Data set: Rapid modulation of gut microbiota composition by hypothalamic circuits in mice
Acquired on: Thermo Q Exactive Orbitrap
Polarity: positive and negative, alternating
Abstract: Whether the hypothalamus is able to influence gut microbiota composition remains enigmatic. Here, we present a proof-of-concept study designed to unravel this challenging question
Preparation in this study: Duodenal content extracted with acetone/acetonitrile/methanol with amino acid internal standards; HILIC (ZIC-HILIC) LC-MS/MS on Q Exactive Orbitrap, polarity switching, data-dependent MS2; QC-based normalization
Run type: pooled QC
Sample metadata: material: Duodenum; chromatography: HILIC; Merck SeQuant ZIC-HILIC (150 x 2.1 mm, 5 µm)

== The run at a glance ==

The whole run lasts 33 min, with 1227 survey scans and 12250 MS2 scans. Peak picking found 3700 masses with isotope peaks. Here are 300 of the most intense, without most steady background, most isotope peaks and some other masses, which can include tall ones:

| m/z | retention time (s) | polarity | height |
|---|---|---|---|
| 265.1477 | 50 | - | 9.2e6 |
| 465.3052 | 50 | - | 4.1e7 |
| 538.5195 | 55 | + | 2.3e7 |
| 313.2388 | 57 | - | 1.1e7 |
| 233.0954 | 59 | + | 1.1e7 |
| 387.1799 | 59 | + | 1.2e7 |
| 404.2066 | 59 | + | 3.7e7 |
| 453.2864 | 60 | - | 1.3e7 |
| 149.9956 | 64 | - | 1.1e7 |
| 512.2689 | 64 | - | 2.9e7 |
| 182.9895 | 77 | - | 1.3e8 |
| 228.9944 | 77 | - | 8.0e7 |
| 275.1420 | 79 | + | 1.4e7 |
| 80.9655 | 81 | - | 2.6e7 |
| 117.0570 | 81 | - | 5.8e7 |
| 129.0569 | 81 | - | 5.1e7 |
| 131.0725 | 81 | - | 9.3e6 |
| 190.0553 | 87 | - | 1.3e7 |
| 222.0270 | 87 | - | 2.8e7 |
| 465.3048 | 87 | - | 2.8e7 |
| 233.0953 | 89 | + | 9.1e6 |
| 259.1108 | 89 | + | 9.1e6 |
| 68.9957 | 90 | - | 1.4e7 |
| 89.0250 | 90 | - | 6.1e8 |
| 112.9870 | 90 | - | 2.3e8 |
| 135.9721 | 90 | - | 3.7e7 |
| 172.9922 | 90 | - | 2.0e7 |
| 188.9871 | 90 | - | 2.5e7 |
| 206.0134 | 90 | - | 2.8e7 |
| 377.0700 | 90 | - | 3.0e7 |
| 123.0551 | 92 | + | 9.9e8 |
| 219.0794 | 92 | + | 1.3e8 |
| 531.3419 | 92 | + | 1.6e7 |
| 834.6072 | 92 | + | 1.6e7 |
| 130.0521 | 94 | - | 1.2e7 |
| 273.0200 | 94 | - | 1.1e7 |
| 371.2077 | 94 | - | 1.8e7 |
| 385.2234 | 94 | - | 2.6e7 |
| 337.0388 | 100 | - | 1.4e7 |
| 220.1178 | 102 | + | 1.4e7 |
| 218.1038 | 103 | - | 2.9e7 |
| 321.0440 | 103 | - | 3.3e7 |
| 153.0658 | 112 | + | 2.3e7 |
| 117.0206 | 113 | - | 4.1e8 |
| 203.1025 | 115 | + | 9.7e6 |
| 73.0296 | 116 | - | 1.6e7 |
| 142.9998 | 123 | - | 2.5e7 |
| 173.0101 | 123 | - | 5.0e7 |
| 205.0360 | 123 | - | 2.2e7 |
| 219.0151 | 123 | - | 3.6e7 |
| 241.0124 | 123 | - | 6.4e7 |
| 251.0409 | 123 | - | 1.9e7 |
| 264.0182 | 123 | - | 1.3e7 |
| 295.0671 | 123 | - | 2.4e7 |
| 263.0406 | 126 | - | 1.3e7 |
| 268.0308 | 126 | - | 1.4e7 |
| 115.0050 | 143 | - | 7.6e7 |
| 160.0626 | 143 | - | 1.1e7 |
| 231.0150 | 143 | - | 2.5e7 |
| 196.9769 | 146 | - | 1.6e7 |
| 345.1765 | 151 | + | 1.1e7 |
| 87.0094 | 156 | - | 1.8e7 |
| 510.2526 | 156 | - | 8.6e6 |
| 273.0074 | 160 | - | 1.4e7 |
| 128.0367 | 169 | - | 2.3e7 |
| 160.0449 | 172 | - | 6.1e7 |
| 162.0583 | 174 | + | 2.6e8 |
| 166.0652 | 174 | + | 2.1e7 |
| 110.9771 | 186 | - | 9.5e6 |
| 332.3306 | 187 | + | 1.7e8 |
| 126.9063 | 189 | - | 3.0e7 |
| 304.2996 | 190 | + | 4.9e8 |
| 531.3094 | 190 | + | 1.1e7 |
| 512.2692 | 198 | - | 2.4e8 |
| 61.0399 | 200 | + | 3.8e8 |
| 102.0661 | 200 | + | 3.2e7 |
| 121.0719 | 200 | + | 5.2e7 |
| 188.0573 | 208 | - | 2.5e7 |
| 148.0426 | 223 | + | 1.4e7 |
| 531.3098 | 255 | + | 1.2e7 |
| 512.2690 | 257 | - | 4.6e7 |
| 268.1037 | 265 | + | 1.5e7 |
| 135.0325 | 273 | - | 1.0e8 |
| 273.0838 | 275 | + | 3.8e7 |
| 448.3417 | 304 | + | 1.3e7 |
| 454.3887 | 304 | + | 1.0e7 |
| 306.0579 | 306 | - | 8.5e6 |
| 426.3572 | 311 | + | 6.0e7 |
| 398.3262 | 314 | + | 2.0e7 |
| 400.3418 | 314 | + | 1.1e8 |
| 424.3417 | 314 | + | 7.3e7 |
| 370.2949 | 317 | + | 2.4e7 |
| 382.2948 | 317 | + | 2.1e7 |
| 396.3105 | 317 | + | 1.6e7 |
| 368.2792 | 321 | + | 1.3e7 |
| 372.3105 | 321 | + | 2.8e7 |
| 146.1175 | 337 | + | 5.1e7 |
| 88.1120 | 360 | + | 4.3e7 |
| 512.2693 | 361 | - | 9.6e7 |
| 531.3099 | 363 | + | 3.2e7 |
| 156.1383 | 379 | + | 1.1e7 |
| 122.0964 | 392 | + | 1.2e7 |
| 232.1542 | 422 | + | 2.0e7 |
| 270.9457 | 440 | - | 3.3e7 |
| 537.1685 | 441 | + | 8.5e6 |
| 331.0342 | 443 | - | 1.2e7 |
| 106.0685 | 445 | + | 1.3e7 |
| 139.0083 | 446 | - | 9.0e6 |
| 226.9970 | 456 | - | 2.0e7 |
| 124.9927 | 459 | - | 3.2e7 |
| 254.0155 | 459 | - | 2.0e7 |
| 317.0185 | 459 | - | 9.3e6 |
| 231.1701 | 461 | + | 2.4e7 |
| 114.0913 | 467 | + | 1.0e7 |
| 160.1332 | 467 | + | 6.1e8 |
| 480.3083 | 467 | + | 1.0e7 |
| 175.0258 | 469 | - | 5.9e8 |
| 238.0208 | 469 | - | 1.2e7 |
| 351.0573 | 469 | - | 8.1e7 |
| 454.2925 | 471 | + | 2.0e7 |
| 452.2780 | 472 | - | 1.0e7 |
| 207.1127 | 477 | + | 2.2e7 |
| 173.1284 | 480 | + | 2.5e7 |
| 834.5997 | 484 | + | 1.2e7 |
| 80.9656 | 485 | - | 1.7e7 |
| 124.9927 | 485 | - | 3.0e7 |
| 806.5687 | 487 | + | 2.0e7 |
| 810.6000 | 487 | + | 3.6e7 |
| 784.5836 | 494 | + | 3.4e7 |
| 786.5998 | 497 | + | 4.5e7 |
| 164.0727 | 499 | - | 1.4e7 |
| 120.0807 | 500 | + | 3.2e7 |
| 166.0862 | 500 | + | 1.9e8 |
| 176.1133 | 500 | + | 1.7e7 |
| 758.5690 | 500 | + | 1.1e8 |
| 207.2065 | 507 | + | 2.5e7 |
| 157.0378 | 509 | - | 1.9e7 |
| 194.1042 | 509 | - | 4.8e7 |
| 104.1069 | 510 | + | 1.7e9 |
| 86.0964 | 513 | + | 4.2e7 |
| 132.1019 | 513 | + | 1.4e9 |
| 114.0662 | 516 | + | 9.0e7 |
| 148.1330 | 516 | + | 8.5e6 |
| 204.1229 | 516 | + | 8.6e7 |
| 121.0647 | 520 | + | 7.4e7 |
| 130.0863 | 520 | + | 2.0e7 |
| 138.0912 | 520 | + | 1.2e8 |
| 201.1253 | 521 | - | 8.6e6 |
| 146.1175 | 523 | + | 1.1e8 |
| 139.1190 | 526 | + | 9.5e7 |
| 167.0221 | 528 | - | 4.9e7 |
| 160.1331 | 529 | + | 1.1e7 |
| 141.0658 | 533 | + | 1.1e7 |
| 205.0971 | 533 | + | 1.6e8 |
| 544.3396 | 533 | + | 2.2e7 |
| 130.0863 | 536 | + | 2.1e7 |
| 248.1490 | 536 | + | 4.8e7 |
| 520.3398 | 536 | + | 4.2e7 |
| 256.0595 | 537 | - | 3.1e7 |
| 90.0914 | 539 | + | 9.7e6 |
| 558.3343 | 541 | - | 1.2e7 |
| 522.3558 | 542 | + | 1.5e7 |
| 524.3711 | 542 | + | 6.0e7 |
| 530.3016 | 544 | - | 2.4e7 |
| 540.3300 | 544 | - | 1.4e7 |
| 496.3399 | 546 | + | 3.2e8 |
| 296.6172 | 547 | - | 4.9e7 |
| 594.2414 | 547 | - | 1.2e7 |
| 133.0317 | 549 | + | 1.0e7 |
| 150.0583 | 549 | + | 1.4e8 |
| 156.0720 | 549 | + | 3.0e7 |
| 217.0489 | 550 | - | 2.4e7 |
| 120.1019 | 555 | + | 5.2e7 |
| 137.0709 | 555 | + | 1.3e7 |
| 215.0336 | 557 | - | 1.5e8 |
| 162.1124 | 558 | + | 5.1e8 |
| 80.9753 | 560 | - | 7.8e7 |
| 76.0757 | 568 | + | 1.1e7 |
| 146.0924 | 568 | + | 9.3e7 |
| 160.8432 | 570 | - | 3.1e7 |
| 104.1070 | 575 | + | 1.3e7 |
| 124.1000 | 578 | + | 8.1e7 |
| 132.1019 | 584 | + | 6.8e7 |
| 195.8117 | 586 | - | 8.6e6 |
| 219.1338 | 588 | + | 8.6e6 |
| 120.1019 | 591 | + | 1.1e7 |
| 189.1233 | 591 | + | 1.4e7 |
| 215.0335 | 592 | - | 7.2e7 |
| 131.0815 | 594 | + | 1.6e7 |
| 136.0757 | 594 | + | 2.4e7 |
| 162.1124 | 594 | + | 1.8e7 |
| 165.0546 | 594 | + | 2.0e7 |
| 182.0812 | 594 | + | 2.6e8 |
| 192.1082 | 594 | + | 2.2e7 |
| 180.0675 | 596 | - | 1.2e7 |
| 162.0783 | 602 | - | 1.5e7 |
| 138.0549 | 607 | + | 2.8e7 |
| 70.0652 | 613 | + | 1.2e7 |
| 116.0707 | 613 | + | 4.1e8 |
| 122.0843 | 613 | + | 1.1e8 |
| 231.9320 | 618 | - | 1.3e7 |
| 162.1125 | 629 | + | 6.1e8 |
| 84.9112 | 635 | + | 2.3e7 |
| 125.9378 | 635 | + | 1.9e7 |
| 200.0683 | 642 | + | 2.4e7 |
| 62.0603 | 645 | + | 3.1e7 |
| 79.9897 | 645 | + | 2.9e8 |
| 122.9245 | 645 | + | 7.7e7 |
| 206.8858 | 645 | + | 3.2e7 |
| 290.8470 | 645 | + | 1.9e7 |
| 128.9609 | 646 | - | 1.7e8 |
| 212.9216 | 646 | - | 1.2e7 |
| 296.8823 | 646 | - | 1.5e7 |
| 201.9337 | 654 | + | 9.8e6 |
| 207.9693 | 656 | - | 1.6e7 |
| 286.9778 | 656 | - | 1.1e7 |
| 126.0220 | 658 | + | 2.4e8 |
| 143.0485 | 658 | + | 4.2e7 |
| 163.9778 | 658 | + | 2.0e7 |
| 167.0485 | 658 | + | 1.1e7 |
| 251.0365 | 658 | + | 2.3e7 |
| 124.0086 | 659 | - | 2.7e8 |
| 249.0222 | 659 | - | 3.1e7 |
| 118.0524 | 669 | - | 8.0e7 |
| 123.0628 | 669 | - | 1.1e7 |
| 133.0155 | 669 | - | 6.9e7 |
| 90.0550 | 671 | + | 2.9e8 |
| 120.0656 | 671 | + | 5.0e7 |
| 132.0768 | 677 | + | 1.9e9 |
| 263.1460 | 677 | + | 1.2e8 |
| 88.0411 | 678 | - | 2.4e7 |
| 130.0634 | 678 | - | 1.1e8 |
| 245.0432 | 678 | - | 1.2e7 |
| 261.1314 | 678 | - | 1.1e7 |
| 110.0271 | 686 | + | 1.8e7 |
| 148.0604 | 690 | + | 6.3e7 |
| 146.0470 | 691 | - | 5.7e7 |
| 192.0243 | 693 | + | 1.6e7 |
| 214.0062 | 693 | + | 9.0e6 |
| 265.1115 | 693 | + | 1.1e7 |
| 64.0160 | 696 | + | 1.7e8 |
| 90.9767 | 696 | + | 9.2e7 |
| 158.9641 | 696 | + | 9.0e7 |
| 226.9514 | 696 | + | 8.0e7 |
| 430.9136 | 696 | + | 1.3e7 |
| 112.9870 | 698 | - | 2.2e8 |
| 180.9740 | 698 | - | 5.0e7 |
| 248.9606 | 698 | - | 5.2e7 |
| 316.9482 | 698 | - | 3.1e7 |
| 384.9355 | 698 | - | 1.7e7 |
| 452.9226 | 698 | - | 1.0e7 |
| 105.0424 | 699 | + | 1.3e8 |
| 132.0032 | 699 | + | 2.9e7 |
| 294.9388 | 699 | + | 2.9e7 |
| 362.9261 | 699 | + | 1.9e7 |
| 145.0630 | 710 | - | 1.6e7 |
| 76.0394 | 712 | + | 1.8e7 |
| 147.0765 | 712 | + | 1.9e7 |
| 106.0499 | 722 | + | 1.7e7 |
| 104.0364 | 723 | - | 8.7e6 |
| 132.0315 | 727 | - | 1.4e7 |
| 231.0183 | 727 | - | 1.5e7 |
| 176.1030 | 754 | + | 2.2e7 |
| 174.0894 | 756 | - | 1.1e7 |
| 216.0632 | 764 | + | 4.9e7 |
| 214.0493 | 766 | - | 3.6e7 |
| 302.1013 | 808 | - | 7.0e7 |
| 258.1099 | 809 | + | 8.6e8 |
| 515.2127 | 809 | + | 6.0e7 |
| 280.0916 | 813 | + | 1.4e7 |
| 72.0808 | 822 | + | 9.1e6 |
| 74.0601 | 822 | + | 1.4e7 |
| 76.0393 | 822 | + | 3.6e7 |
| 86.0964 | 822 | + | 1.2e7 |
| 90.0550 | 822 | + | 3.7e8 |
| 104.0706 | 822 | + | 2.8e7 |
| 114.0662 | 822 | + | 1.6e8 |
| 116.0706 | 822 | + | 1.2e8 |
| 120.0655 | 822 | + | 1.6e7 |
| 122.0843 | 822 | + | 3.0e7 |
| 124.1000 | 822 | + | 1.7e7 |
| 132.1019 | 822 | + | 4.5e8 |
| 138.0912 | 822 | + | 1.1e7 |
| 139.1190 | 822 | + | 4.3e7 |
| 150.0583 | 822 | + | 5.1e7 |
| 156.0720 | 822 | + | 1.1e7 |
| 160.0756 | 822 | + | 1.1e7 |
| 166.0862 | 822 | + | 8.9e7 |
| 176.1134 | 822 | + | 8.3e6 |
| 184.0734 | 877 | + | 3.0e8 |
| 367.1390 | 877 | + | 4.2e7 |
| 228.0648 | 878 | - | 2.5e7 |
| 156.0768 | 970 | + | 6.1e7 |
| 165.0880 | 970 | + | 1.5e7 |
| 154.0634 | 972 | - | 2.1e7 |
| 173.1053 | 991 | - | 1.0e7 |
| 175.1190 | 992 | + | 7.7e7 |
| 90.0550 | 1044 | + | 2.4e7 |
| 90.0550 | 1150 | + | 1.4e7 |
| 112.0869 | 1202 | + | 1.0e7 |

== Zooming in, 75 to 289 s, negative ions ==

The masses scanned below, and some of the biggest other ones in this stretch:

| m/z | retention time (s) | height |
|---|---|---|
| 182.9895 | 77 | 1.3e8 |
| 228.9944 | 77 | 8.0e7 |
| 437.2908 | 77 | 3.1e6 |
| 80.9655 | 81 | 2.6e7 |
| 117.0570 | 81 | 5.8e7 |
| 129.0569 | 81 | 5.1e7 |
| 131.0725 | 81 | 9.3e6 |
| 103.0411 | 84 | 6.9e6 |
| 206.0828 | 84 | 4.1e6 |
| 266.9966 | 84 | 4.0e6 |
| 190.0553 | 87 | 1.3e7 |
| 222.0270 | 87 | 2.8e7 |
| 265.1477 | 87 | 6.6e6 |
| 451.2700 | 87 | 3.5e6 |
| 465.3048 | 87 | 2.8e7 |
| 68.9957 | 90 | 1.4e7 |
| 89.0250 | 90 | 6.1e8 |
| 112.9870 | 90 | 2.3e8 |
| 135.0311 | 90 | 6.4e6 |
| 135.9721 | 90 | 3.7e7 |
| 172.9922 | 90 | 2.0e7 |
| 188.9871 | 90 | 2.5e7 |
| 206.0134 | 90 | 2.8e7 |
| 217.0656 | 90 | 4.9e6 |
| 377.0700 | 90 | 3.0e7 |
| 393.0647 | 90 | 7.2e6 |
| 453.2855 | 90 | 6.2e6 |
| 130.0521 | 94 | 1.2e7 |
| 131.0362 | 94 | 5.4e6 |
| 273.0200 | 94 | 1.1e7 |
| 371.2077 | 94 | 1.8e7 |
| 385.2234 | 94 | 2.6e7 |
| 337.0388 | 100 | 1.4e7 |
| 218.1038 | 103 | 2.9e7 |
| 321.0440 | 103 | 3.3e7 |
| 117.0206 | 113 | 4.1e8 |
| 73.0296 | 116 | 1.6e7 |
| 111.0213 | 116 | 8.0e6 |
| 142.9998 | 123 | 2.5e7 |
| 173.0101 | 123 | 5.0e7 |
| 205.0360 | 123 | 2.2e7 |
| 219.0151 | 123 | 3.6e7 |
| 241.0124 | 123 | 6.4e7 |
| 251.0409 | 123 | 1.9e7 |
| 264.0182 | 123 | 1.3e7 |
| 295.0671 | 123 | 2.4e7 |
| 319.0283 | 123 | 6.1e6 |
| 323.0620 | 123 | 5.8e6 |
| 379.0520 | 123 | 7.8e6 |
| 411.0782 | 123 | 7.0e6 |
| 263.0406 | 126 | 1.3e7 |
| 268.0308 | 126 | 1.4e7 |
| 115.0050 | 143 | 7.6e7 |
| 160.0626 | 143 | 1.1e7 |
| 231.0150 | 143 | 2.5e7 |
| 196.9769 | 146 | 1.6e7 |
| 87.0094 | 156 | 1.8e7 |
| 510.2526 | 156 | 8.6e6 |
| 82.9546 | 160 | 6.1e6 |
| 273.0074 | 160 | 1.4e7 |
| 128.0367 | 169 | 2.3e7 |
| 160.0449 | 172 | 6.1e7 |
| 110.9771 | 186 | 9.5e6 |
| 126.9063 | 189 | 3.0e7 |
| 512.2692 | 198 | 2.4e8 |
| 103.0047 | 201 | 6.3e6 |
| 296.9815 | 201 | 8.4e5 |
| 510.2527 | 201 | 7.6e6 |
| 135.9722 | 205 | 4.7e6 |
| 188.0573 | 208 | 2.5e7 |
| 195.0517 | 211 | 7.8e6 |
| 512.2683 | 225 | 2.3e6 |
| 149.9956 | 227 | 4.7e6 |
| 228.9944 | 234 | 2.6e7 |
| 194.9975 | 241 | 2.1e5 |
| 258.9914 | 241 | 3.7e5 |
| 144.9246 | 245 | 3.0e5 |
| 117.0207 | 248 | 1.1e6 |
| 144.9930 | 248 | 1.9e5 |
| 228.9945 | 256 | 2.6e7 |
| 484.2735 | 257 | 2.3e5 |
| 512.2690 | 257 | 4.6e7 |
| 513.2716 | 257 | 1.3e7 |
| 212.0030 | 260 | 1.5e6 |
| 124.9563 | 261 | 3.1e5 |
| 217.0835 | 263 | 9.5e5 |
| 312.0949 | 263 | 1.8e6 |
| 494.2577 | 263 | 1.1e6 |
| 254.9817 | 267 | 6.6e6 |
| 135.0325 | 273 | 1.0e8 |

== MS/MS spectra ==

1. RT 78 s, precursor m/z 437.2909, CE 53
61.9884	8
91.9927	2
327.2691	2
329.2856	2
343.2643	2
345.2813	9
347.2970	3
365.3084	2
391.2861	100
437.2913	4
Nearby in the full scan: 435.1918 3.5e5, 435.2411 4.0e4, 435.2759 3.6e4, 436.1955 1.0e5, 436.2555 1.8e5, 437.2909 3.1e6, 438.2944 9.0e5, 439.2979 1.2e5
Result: [M+HCOO]-, C24H40O4, CC12CCC(O)CC1CCC1C2CC(O)C2(C)C(C(C)CCC(=O)O)CCC12, Deoxycholic acid [level 2] The isomer Isodeoxycholic acid (CC(CCC(=O)O)C1CCC2C3C(O)CC4CCCCC4(C)C3CC(O)C12C) fits about as well. (Lipids and lipid-like molecules / Steroids and steroid derivatives).
Fragment ions:
- 327.2691 = C23H35O-
- 343.2643 = C23H35O2- (loss of C2H6O4)
- 345.2813 = C23H37O2- (loss of C2H4O4)
- 347.2970 = C23H39O2- (loss of C2H2O4)
- 391.2861 = C24H39O4- (loss of CH2O2)
- 437.2913 = C25H41O6- precursor

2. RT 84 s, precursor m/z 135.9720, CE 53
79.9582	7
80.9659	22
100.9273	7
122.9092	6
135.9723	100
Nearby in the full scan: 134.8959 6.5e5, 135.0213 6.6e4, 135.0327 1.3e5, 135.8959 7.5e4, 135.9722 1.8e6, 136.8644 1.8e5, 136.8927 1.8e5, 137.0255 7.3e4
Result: Reads as inorganic or metal-containing ion.

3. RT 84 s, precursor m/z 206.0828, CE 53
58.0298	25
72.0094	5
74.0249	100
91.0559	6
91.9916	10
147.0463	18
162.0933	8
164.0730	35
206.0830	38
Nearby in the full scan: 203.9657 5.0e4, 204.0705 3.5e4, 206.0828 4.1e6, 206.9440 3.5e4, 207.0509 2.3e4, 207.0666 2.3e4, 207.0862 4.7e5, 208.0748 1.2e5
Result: [M-H]- of C11H13NO3: N-acetylphenylalanine, CC(=O)NC(Cc1ccccc1)C(=O)O. Class: Carboxylic acids and derivatives.
Fragment ions:
- 58.0298 = C2H4NO-
- 72.0094 = C2H2NO2-
- 74.0249 = C2H4NO2- glycinate
- 91.0559 = C7H7- (*Cc1ccccc1)
- 162.0933 = C10H12NO- (loss of CO2)
- 206.0830 = C11H12NO3- precursor
Candidates for C11H13NO3 [M-H]-, with the chance of each:
- N-acetylphenylalanine, CC(=O)NC(Cc1ccccc1)C(=O)O: 0.97
- none of these: 0.03

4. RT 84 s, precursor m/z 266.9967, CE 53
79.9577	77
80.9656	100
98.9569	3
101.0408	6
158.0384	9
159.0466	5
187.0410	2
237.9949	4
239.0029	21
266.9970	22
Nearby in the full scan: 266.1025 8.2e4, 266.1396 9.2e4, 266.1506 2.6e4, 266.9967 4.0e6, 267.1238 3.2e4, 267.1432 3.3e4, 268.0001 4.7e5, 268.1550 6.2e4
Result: C11H7O6S-; most likely C11H8O6S as [M-H]-. No structure assigned. Class: Naphthalenes.
Fragment ions:
- 80.9656 = HO3S-
- 101.0408 = C8H5-
- 239.0029 = C10H7O5S- (loss of CO)
- 266.9970 = C11H7O6S- precursor

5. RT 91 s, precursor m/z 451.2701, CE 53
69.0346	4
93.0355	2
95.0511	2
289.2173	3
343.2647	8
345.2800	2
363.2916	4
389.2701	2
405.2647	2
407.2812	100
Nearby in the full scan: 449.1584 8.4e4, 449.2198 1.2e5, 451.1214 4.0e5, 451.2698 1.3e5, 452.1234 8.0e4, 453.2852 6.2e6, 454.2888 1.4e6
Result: The ion is C25H39O7-. Class: Steroids and steroid derivatives.
Fragment ions:
- 343.2647 = C23H35O2-
- 407.2812 = C24H39O5- (loss of CO2)

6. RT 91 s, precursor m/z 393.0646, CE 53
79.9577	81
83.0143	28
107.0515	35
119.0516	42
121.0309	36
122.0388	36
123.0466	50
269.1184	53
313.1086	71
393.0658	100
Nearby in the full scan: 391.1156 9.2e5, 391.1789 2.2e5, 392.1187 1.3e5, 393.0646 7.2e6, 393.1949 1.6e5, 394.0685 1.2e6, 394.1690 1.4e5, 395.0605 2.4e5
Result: C18H17O8S-; most likely C18H18O8S as [M-H]-. No structure assigned. Class: Furanoid lignans.
Fragment ions:
- 83.0143 = C4H3O2-
- 269.1184 = C17H17O3-
- 313.1086 = C18H17O5- (loss of SO3)
- 393.0658 = C18H17O8S- precursor

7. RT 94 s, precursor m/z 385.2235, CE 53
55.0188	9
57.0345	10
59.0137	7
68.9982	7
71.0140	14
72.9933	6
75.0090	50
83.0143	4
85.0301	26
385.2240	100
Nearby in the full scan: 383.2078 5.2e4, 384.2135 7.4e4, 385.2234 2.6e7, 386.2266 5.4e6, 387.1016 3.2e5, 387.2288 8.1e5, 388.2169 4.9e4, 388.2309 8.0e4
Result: Ion formula probably C20H33O7-.
Fragment ions:
- 55.0188 = C3H3O-
- 57.0345 = C3H5O-
- 59.0137 = C2H3O2-
- 68.9982 = C3HO2-
- 71.0140 = C3H3O2-
- 72.9933 = C2HO3-
- 75.0090 = C2H3O3-
- 83.0143 = C4H3O2-
- 85.0301 = C4H5O2-
- 385.2240 = C20H33O7- precursor

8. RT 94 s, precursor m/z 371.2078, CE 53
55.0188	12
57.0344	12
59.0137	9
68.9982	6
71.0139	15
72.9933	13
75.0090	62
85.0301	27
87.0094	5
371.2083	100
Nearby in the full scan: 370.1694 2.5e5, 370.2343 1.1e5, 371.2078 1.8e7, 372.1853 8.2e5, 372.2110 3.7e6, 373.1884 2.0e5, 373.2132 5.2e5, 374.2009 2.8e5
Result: Ion formula probably C19H31O7-.
Fragment ions:
- 55.0188 = C3H3O-
- 57.0344 = C3H5O-
- 59.0137 = C2H3O2-
- 68.9982 = C3HO2-
- 71.0139 = C3H3O2-
- 72.9933 = C2HO3-
- 75.0090 = C2H3O3-
- 85.0301 = C4H5O2-
- 87.0094 = C3H3O3-
- 371.2083 = C19H31O7- precursor

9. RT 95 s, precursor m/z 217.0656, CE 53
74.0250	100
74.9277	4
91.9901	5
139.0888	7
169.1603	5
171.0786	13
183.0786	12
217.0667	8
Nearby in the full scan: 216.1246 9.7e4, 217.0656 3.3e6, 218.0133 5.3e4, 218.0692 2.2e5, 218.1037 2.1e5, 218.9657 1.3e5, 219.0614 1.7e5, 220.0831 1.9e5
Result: C8H13N2O3S-; most likely C8H14N2O3S as [M-H]-. No structure assigned. Class: Carboxylic acids and derivatives.
Fragment ions:
- 74.0250 = C2H4NO2-
- 139.0888 = C7H11N2O- (loss of CH2O2S)
- 171.0786 = C7H11N2O3- (loss of CH2S)
- 183.0786 = C8H11N2O3- (loss of H2S)
- 217.0667 = C8H13N2O3S- precursor
Candidates for C8H14N2O3S [M-H]-, with the chance of each:
- CC1(C)SCNC1C(=O)NCC(=O)O (in silico): 0.15
- none of these: 0.85

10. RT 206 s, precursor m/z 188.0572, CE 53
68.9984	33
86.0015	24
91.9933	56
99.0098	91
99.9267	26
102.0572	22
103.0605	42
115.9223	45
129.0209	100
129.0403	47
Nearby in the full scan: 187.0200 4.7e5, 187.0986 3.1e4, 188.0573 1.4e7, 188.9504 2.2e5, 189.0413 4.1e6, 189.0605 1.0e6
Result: Losses from the precursor: C3H2O3 to 102.0572. No confident formula. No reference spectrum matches.

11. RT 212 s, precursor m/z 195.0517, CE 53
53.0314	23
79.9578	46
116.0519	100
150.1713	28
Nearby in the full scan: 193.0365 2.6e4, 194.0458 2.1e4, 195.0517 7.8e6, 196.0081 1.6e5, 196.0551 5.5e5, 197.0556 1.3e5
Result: Ion formula probably C6H11O7-. A better scan would help confirm this. Some main peaks are unassigned, so the spectrum may be mixed.

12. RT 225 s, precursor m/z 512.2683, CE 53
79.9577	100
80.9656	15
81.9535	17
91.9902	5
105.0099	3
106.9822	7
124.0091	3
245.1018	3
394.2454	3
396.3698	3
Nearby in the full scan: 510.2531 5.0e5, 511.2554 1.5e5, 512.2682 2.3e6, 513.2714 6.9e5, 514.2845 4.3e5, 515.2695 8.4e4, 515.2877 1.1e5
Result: C26H42NO7S-; most likely C26H43NO7S as [M-H]-. No structure assigned. Class: Steroids and steroid derivatives.
Fragment ions:
- 80.9656 = HO3S-
Candidates for C26H43NO7S [M-H]-, with the chance of each:
- CC(C=CC(=O)NCCS(=O)(=O)O)C1CCC2C3C(O)C(O)C4CC(O)CCC4(C)C3CCC12C: 0.15
- CC(CCC(=O)NCCS(=O)(=O)O)C1CCC2C3C(O)C=C4CC(O)CCC4(C)C3CC(O)C12C (in silico): 0.03
- none of these: 0.82

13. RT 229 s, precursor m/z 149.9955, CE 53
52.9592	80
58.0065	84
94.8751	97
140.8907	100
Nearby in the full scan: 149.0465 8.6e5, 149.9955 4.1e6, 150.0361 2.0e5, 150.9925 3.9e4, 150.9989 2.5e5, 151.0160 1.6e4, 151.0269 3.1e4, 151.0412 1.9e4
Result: Reads as inorganic or metal-containing ion.

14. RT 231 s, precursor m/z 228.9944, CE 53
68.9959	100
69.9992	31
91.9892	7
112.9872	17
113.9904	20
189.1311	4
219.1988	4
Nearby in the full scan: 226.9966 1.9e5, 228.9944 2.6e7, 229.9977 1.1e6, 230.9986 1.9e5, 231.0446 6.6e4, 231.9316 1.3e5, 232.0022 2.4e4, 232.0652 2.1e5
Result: The ion is C4H3F6O4-. Class: Organooxygen compounds. A better scan would help confirm this.
Fragment ions:
- 68.9959 = CF3-

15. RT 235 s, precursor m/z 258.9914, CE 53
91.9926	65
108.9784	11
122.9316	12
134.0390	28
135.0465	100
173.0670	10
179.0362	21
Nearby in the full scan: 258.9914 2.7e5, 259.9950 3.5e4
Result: The ion is C9H7O7S-. A better scan would help confirm this.

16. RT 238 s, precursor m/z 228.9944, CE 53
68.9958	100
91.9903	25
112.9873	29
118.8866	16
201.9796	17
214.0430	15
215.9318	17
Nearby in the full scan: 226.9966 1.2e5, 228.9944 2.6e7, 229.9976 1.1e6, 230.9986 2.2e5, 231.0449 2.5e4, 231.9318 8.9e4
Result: The ion is C4H3F6O4-. A better scan would help confirm this.

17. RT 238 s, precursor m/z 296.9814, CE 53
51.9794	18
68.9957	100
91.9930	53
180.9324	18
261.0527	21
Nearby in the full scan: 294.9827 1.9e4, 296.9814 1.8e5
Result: The ion is C5H4F6NaO6-. Another ion of the same compound would help confirm this. Some main peaks are unassigned, so the spectrum may be mixed.

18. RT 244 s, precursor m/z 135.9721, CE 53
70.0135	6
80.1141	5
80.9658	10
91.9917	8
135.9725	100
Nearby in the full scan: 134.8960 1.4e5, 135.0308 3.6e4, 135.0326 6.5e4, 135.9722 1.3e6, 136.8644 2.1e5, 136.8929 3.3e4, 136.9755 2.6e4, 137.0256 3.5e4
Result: Reads as inorganic or metal-containing ion. A better scan would help confirm this.

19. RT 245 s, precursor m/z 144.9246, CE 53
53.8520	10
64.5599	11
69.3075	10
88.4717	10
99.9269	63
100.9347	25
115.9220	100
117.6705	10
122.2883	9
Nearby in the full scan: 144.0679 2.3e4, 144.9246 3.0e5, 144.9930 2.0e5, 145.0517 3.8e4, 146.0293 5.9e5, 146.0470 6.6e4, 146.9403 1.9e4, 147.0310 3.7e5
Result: Reads as inorganic or metal-containing ion.

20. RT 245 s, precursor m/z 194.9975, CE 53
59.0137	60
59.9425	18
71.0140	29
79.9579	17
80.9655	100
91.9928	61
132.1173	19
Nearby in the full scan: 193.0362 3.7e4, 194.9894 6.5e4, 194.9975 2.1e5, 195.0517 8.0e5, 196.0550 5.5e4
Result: C5H7O6S-; most likely C5H8O6S as [M-H]-. No structure assigned. The spectrum may be mixed.
Fragment ions:
- 59.0137 = C2H3O2-
- 71.0140 = C3H3O2-
- 80.9655 = HO3S-

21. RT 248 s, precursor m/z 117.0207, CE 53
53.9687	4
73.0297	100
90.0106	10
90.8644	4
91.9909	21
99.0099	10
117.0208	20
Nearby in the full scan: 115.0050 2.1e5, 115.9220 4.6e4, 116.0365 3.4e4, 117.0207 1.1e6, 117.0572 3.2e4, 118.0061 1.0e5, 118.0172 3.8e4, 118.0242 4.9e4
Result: Losses from the precursor: H2O to 99.0099, HCN to 90.0106. Small ions: 73.0297 C3H5O2-. No confident formula. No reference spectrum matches.

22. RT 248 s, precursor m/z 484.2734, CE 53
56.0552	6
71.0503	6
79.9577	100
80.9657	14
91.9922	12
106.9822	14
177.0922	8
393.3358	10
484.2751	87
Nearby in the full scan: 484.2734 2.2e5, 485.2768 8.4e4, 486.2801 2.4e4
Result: [M-H]- of C25H43NO6S; probably CC(CC(=O)NCCS(=O)(=O)O)C1CCC2C3C(O)CC4CC(O)CCC4(C)C3CCC12C or a near isomer.
Fragment ions:
- 71.0503 = C4H7O-
- 80.9657 = HO3S-
- 177.0922 = C11H13O2-
- 484.2751 = C25H42NO6S- precursor
Candidates for C25H43NO6S [M-H]-, with the chance of each:
- CC(CC(=O)NCCS(=O)(=O)O)C1CCC2C3C(O)CC4CC(O)CCC4(C)C3CCC12C: 0.14
- CC12CCC(O)CC1CCC1C2CC(O)C2(C)C(CCCC(=O)NCCS(=O)(=O)O)CCC12: 0.07
- CC(CC(=O)NCCS(=O)(=O)O)C1CCC2C1C(C)CC1C2C(O)CC2CC(O)CCC21C: 0.04
- CC12CCCCC1CC(O)C1C2CC(O)C2(C)C(CCCC(=O)NCCS(=O)(=O)O)CCC12: 0.03
- none of these: 0.72

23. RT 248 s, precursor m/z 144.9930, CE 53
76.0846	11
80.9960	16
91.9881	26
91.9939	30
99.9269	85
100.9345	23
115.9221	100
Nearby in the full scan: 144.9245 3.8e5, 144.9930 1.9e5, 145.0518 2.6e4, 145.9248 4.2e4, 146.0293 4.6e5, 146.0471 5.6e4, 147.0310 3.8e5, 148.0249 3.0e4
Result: Reads as inorganic or metal-containing ion. The spectrum may be mixed.

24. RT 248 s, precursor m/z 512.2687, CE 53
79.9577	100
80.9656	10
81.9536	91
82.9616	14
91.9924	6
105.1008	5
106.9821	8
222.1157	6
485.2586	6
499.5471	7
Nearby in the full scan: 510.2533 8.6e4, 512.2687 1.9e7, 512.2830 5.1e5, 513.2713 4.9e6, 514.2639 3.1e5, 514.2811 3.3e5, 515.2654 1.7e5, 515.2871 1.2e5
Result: C26H42NO7S-; most likely C26H43NO7S as [M-H]-. No structure assigned. Some main peaks are unassigned, so the spectrum may be mixed.

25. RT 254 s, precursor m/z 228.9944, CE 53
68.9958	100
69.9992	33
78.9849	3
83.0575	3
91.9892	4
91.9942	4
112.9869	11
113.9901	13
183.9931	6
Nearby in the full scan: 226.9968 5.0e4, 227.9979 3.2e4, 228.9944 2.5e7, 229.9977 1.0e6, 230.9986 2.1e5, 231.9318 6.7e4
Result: The ion is C4H3F6O4-. Class: Organooxygen compounds. A better scan would help confirm this.
Fragment ions:
- 68.9958 = CF3-

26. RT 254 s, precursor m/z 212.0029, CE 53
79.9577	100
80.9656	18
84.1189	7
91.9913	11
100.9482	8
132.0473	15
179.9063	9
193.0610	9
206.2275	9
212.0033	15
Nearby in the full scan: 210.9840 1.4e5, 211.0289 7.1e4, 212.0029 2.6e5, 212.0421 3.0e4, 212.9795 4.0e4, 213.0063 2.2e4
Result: Reads as inorganic or metal-containing ion.

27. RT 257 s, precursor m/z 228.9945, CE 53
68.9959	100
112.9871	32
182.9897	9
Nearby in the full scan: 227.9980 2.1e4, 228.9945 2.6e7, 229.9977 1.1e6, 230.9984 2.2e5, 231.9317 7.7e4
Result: Ion formula probably C4H3F6O4-.
Fragment ions:
- 68.9959 = CF3-
- 182.9897 = C3HF6O2- (loss of CH2O2)

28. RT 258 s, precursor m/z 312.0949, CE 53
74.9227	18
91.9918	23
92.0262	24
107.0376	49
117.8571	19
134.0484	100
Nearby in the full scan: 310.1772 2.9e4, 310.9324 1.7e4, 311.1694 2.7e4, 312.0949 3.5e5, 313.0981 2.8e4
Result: [M+HCOO]- of C10H13N5O4; best candidate, uncertain: Adenosine, Nc1ncnc2c1ncn2C1OC(CO)C(O)C1O.
Fragment ions:
- 92.0262 = C4H2N3-
- 107.0376 = C6H5NO-•
- 134.0484 = C7H6N2O-•
Candidates for C10H13N5O4 [M+HCOO]-, with the chance of each:
- Adenosine, Nc1ncnc2c1ncn2C1OC(CO)C(O)C1O: 0.66
- none of these: 0.34

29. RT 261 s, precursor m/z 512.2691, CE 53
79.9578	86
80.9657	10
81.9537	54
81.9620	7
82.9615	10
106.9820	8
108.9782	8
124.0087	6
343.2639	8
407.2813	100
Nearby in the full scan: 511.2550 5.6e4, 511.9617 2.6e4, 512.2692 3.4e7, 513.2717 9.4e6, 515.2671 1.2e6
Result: Ion formula probably C26H42NO7S-. Class: Steroids and steroid derivatives.
Fragment ions:
- 80.9657 = HO3S-
- 343.2639 = C23H35O2-
- 407.2813 = C24H39O5-
Candidates for C26H43NO7S [M-H]-, with the chance of each:
- CC(CCC(=O)O)C1CCC2C3C(O)CC4CC(OC(=O)NS(C)=O)CCC4(C)C3CC(O)C12C (in silico): 0.13
- none of these: 0.87

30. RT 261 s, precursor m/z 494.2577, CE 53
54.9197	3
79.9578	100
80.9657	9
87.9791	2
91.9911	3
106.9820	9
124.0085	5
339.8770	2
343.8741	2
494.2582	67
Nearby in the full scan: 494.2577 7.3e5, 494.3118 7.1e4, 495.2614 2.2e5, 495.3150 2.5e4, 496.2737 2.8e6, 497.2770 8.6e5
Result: C26H40NO6S-; most likely C26H41NO6S as [M-H]-. No structure assigned. Class: Steroids and steroid derivatives.
Fragment ions:
- 80.9657 = HO3S-
- 124.0085 = C2H6NO3S-
- 494.2582 = C26H40NO6S- precursor
Candidates for C26H41NO6S [M-H]-, with the chance of each:
- CC(=CCC(=O)NCCS(=O)(=O)O)C1CCC2C3C(O)CC4CC(=O)CCC4(C)C3CCC12C: 0.06
- CC(CCC(=O)NCCS(=O)(=O)O)C1CCC2C3C=CC4CC(=O)CCC4(C)C3CC(O)C12C (in silico): 0.04
- none of these: 0.90

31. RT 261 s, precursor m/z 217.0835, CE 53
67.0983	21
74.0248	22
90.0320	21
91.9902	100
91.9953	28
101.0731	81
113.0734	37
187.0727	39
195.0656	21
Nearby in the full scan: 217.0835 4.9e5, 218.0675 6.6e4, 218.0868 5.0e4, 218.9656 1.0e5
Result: Losses from the precursor: CH2O to 187.0727. Small ions: 74.0248 C2H4NO2-. Possible markers: 74.0248 (glycinate). No confident formula. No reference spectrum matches.

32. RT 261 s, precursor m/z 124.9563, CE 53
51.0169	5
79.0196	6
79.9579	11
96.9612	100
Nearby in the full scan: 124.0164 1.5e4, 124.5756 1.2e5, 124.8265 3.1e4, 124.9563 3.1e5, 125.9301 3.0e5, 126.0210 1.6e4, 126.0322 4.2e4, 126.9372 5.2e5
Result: Reads as inorganic or metal-containing ion.

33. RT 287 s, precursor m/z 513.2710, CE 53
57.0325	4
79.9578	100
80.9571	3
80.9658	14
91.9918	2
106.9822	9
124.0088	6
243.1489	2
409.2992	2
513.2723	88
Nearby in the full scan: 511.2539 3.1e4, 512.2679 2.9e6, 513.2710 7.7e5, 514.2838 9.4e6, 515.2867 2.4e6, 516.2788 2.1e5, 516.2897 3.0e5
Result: C26H42NO7S-; most likely C26H43NO7S as [M-H]-. No structure assigned. Class: Steroids and steroid derivatives. The selected precursor is its M+1 isotope peak.

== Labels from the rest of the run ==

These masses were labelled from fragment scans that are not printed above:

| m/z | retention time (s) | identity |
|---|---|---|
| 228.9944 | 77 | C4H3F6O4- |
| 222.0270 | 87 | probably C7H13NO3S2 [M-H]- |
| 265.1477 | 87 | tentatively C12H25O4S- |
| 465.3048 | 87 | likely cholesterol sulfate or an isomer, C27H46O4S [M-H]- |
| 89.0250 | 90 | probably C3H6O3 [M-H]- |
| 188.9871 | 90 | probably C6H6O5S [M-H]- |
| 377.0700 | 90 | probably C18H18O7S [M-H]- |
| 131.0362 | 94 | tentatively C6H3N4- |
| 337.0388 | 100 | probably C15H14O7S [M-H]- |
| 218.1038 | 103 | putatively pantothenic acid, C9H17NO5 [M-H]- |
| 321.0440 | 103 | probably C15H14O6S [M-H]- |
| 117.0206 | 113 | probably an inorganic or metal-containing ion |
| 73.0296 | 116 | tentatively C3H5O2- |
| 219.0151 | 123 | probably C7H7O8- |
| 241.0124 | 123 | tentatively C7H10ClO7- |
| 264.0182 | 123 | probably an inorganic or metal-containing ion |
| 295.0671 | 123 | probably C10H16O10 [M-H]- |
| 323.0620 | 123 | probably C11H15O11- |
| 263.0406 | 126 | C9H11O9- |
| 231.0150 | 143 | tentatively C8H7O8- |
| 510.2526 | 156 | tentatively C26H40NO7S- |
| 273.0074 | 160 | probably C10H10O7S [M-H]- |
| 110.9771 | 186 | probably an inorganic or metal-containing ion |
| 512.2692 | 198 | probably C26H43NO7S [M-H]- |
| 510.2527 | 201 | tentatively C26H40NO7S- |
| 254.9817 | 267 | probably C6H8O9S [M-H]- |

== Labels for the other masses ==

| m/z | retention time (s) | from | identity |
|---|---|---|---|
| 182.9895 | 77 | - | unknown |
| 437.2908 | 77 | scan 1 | putatively Deoxycholic acid or an isomer, C24H40O4 [M+HCOO]- |
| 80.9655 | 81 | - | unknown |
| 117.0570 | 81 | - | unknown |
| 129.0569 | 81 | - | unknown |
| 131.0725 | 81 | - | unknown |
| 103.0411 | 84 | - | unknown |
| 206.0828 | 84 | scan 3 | N-acetylphenylalanine, C11H13NO3 [M-H]- |
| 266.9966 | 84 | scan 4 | probably C11H8O6S [M-H]- |
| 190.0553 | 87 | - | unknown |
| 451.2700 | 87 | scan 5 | C25H39O7- |
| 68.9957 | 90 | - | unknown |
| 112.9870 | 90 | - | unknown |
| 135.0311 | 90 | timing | probably [M+HCOO]- of the molecule that gives 89.0250 (C3H6O3) |
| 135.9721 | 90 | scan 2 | probably an inorganic or metal-containing ion |
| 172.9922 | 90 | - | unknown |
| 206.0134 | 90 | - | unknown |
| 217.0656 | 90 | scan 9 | probably C8H14N2O3S [M-H]- |
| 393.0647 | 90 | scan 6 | probably C18H18O8S [M-H]- |
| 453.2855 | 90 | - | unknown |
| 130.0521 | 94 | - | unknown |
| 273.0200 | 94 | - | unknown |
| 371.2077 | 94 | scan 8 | tentatively C19H31O7- |
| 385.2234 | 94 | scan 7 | tentatively C20H33O7- |
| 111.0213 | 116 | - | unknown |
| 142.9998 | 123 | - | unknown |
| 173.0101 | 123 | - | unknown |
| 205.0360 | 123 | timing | probably [M-H]- of the molecule that gives 241.0124 (tentatively C7H10O7) |
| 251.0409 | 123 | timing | probably [M+HCOO]- of the molecule that gives 241.0124 (tentatively C7H10O7) |
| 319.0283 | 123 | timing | probably [M+CF3COO]- of the molecule that gives 241.0124 (tentatively C7H10O7) |
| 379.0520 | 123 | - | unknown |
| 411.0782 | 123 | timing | probably [2M-H]- of the molecule that gives 241.0124 (tentatively C7H10O7) |
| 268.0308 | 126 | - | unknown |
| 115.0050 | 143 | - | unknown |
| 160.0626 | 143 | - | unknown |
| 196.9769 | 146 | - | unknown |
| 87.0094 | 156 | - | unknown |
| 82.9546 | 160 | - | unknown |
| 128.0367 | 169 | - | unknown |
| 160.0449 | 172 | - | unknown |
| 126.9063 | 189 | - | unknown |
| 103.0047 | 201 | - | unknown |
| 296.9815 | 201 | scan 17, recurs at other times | probably C5H4F6NaO6- (the spectrum may be mixed) (perhaps background, or a peak's tail) |
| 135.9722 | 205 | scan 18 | probably an inorganic or metal-containing ion |
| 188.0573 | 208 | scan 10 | unknown |
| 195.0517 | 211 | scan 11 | tentatively C6H11O7- (the spectrum may be mixed) |
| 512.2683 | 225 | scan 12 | probably C26H43NO7S [M-H]- |
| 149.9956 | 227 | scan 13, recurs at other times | probably an inorganic or metal-containing ion (perhaps background, or a peak's tail) |
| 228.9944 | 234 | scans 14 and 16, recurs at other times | probably C4H3F6O4- (perhaps background, or a peak's tail) |
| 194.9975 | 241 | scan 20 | probably C5H8O6S [M-H]- (the spectrum may be mixed) |
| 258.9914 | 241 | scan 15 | probably C9H7O7S- |
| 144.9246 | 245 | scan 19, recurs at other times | probably an inorganic or metal-containing ion (perhaps background, or a peak's tail) |
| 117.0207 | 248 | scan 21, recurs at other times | unknown (perhaps background, or a peak's tail) |
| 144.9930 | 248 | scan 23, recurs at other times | probably an inorganic or metal-containing ion (perhaps background, or a peak's tail) |
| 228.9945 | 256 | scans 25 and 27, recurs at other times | probably C4H3F6O4- (perhaps background, or a peak's tail) |
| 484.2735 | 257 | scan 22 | likely CC(CC(=O)NCCS(=O)(=O)O)C1CCC2C3C(O)CC4CC(O)CCC4(C)C3CCC12C or an isomer, C25H43NO6S [M-H]- |
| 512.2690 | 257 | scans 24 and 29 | probably C26H43NO7S [M-H]- (the spectrum may be mixed) |
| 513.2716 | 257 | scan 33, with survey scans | probably an isotope peak of 512.2690 |
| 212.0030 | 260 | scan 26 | probably an inorganic or metal-containing ion |
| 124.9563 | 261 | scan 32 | probably an inorganic or metal-containing ion |
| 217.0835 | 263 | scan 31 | unknown |
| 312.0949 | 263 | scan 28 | tentatively Adenosine, C10H13N5O4 [M+HCOO]- |
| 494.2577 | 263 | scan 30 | probably C26H41NO6S [M-H]- |
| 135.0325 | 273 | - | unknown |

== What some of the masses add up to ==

- At 90 s, 2 masses probably come from one molecule, C3H6O3: 89.0250 [M-H]- and 135.0311 [M+HCOO]-.
- At 123 s, 5 masses probably come from one molecule, C7H10O7: 241.0124 [M+Cl]-, 205.0360 [M-H]-, 251.0409 [M+HCOO]-, 319.0283 [M+CF3COO]- and 411.0782 [2M-H]-.